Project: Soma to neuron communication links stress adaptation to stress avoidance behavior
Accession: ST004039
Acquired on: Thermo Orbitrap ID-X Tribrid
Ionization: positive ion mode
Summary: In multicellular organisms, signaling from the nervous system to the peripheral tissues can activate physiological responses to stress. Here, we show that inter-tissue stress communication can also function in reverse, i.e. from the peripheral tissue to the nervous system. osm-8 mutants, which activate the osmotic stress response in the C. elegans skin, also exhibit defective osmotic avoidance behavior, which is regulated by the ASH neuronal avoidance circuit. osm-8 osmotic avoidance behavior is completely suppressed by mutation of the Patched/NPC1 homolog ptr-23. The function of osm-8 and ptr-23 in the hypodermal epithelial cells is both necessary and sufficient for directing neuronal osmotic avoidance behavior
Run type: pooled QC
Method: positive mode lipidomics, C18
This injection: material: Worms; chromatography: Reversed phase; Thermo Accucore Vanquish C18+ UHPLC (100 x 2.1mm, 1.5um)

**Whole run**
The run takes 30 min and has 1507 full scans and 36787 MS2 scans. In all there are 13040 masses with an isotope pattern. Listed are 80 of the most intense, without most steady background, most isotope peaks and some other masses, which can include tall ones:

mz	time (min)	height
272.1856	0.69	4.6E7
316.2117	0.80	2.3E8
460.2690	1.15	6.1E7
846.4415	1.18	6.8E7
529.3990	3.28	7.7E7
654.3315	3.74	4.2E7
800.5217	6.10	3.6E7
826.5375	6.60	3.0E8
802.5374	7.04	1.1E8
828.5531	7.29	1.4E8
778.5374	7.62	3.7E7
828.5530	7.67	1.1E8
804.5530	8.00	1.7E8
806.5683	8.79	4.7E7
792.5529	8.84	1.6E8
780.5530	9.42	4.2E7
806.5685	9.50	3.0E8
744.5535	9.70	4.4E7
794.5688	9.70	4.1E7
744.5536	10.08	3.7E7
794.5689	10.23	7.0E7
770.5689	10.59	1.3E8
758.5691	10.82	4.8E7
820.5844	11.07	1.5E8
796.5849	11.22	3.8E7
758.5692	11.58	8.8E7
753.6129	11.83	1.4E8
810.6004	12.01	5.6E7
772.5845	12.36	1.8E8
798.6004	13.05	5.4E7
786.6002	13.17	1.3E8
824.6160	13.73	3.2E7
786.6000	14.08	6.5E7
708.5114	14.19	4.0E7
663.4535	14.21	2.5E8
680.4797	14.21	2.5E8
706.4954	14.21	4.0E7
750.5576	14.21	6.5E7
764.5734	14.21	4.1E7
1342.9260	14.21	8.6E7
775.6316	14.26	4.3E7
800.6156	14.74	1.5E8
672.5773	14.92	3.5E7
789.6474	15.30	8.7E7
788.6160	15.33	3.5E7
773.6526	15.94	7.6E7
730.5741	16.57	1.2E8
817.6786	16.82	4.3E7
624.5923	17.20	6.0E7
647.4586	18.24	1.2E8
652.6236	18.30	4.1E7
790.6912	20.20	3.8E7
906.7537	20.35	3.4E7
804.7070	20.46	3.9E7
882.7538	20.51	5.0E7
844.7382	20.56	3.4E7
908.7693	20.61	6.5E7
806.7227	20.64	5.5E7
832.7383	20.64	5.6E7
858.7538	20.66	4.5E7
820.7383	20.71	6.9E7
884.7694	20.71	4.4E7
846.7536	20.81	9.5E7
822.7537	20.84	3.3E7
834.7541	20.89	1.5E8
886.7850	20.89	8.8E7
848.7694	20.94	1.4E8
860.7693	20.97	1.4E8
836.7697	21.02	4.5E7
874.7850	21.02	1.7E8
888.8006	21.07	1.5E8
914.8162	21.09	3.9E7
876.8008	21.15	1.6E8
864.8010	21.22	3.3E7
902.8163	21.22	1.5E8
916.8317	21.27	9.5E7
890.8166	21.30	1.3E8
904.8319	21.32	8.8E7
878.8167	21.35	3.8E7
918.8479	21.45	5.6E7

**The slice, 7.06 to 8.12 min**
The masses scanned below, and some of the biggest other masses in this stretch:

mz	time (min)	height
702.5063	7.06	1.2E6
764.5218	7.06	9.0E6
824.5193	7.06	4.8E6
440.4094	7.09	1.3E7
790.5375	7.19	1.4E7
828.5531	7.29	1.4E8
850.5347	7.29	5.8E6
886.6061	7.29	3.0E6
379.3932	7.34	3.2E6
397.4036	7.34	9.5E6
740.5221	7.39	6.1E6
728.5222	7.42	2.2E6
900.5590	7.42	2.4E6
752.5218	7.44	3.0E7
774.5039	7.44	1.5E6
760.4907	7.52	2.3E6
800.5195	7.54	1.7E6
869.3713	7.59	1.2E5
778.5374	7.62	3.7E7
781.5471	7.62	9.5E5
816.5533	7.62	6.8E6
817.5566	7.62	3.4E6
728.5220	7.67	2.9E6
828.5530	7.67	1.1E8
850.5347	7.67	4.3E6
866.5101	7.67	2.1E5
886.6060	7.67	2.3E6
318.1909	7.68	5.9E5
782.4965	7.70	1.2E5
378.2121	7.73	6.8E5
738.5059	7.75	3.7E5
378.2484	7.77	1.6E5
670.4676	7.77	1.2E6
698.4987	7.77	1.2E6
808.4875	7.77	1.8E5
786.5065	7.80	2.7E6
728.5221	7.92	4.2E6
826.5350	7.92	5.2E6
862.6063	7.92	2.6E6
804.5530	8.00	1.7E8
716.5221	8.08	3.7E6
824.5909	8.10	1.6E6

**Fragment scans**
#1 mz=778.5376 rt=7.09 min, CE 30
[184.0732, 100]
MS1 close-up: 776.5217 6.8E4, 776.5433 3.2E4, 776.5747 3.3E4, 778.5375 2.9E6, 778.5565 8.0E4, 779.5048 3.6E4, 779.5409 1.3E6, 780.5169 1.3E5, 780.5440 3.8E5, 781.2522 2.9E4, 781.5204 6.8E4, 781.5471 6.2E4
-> Likely formula C44H76NO8P ([M+H]+, ion C44H77NO8P+).

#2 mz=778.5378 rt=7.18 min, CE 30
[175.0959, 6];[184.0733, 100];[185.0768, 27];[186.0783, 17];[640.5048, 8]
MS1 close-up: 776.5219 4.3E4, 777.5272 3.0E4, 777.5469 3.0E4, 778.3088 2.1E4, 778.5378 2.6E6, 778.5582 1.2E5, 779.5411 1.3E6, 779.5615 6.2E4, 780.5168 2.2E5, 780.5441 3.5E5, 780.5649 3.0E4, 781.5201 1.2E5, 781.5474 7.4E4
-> Fragments are those of a phosphatidylcholine. Mass fits PC 36:6, C44H76NO8P, as [M+H]+. Only the total of carbons and double bonds is known.

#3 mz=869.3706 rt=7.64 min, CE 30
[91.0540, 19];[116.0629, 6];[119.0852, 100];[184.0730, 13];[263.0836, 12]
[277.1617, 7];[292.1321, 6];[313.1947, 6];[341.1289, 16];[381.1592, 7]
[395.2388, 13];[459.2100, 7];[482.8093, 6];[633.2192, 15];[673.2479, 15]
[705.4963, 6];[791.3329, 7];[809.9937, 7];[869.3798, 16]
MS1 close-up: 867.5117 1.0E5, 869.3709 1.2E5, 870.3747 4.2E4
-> Fragment formulas: 633.2192 C42H34O4P+, 341.1289 C20H22O3P+, 119.0852 C9H11+, 91.0540 C7H7+. Likely formula C53H58O7P2 ([M+H]+, ion C53H59O7P2+).
Ranked candidates for C53H58O7P2 [M+H]+: CC(C)(c1ccccc1)c1ccc(OP2OCC3(CO2)COP(=O)(Oc2ccc(C(C)(C)c4ccccc4)cc2C(C)(C)c2ccccc2)OC3)c(C(C)(C)c2ccccc2)c1 (in silico), p=0.15; something else, p=0.85

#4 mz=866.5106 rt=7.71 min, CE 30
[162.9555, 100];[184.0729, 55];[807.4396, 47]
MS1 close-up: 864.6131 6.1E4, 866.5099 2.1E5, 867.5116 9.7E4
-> Tentatively the lipid PC 40:9 (C48H78NO8P, [M+K]+). Another ion of the same compound would help confirm this.

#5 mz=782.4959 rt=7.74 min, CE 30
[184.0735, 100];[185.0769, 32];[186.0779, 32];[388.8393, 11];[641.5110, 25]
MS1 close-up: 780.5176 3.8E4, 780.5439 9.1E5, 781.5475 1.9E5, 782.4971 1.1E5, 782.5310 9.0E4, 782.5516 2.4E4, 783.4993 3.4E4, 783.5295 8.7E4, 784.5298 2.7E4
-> Tentative composition C42H73NO10P+. The spectrum may be mixed.

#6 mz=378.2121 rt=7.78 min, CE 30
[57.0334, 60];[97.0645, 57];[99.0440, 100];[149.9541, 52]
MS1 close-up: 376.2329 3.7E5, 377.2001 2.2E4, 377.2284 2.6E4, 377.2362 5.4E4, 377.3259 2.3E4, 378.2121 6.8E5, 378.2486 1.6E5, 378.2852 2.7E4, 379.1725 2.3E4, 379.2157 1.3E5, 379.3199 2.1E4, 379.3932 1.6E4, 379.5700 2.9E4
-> Tentative composition C17H32NO8+. A better scan would help confirm this.

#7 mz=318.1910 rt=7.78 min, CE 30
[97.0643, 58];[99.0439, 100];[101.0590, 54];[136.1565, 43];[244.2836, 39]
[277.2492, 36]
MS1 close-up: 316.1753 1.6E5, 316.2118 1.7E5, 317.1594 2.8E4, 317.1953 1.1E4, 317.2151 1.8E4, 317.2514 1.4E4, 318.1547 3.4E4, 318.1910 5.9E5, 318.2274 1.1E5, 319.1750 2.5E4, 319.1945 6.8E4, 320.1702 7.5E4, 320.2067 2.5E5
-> Assigned ions: 101.0590 C5H9O2+, 99.0439 C5H7O2+, 97.0643 C6H9O+. Tentative composition C15H28NO6+.

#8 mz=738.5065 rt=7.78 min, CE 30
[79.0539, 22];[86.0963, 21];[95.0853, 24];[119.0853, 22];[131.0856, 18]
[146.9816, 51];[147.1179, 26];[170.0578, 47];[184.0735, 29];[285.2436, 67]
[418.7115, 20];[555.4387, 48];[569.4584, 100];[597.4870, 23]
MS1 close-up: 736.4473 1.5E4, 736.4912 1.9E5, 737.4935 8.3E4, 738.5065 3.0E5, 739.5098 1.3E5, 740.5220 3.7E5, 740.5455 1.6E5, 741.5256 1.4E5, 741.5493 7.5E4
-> Assigned product ions: 184.0735 C5H15NO4P+, 170.0578 C4H13NO4P+, 95.0853 C7H11+. Composition C41H73NO8P+; not identified further.

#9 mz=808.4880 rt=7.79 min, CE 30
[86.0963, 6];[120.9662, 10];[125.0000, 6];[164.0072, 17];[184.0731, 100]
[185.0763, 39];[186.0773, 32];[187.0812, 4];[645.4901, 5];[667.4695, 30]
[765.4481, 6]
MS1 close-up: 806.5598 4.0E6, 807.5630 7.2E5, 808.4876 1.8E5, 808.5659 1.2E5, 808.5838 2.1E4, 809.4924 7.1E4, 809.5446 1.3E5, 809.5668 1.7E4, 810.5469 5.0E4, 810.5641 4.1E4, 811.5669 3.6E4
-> Composition C45H72NNaO8P+; not identified further. Another ion of the same compound would help confirm this.

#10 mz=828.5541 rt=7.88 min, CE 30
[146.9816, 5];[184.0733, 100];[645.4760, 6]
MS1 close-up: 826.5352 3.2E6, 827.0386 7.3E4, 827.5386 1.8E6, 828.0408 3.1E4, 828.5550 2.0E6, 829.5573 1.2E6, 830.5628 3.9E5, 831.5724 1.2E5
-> Appears at about the same time as scan 4, and together they fit one molecule, C48H78NO8P, as [M+K]+ there and [M+H]+ here. Probably PC 40:9, C48H78NO8P, as [M+H]+.

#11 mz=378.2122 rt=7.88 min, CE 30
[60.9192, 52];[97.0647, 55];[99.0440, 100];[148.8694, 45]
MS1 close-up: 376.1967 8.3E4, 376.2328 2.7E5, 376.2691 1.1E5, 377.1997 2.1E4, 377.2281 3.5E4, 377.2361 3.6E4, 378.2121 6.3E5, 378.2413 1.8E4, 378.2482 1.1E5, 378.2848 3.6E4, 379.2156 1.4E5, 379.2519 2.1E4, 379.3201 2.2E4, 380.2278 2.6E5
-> Tentative composition C17H32NO8+. A better scan would help confirm this.

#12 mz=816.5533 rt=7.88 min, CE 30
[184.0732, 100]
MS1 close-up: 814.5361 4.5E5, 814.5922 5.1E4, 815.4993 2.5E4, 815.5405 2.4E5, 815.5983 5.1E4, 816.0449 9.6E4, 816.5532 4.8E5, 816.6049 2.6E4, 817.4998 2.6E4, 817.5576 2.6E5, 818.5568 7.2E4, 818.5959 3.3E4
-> Tentative composition C47H79NO8P+.

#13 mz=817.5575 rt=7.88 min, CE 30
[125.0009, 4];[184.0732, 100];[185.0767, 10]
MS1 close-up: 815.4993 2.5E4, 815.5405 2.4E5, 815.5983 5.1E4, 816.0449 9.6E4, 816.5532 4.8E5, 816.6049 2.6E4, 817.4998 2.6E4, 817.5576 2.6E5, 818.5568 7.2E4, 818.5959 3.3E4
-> Tentative composition C47H79NO8P+.

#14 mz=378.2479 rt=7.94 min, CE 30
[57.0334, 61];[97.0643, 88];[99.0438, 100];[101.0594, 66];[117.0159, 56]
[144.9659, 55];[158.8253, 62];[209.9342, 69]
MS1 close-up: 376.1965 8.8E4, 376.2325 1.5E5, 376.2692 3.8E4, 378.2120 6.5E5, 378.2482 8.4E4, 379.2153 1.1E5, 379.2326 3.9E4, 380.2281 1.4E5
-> Tentative composition C18H36NO7+. A better scan would help confirm this. The spectrum may be mixed.

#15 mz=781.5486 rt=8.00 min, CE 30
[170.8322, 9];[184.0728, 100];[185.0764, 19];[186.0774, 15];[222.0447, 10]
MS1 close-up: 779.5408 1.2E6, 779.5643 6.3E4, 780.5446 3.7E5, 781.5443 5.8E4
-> Composition C43H78N2O8P+; not identified further. Another ion of the same compound would help confirm this.

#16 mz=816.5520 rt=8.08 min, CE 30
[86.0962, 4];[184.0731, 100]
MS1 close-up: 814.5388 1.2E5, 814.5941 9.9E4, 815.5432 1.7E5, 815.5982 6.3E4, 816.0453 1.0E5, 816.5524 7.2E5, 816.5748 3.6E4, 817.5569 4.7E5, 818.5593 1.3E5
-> Assigned product ions: 184.0731 C5H15NO4P+, 86.0962 C5H12N+. Tentative composition C47H79NO8P+.

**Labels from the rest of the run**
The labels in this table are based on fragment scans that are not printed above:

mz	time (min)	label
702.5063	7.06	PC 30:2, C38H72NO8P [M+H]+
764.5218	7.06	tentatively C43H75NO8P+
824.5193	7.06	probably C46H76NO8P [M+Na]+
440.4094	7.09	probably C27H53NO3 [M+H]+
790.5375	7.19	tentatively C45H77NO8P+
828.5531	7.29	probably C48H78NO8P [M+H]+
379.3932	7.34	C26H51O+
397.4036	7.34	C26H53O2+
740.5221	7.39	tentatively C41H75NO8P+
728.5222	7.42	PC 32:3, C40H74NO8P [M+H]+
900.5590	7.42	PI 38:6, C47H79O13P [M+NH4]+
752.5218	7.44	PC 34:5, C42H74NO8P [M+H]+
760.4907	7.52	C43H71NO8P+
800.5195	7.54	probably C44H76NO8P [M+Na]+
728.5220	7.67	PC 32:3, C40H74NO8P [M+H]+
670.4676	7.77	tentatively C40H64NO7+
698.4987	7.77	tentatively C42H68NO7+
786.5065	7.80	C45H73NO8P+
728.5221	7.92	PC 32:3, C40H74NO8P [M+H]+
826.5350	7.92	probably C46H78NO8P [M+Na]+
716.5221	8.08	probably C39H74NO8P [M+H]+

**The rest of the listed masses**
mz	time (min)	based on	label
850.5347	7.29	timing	probably [M+Na]+ of the molecule that gives 828.5531 (C48H78NO8P)
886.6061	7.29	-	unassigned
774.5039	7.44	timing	probably [M+Na]+ of the molecule that gives 752.5218 (PC 34:5)
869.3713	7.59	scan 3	probably C53H58O7P2 [M+H]+
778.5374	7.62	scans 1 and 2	PC 36:6, C44H76NO8P [M+H]+
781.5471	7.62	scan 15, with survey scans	probably an isotope peak of 778.5374, and not the ion that its scan alone suggests
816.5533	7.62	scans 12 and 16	tentatively C47H79NO8P+
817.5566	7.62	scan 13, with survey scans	probably an isotope peak of 816.5533
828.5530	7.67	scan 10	likely PC 40:9, C48H78NO8P [M+H]+
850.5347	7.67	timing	probably [M+Na]+ of the molecule that gives 828.5530 (likely PC 40:9)
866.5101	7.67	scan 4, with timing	probably [M+K]+ of the molecule that gives 828.5530 (likely PC 40:9)
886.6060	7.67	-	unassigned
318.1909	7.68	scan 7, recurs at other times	tentatively C15H28NO6+ (perhaps background, or a peak's tail)
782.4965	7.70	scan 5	tentatively C42H73NO10P+ (the spectrum may be mixed)
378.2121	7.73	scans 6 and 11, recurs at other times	tentatively C17H32NO8+ (perhaps background, or a peak's tail)
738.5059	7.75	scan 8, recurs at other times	C41H73NO8P+ (perhaps background, or a peak's tail)
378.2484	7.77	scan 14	tentatively C18H36NO7+ (the spectrum may be mixed)
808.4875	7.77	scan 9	probably C45H72NNaO8P+
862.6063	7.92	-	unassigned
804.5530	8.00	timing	probably [M+H]+ of the molecule that gives 826.5350 (C46H78NO8P)
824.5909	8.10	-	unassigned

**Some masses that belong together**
- At 7.29 min, 2 masses probably come from one molecule, C48H78NO8P: 828.5531 [M+H]+ and 850.5347 [M+Na]+.
- At 7.44 min, 2 masses probably come from one molecule, PC 34:5 (C42H74NO8P): 752.5218 [M+H]+ and 774.5039 [M+Na]+.
- At 7.67 min, 3 masses probably come from one molecule, likely PC 40:9 (C48H78NO8P): 828.5530 [M+H]+, 850.5347 [M+Na]+ and 866.5101 [M+K]+.
- At 7.92 min, 2 masses probably come from one molecule, C46H78NO8P: 826.5350 [M+Na]+ and 804.5530 [M+H]+.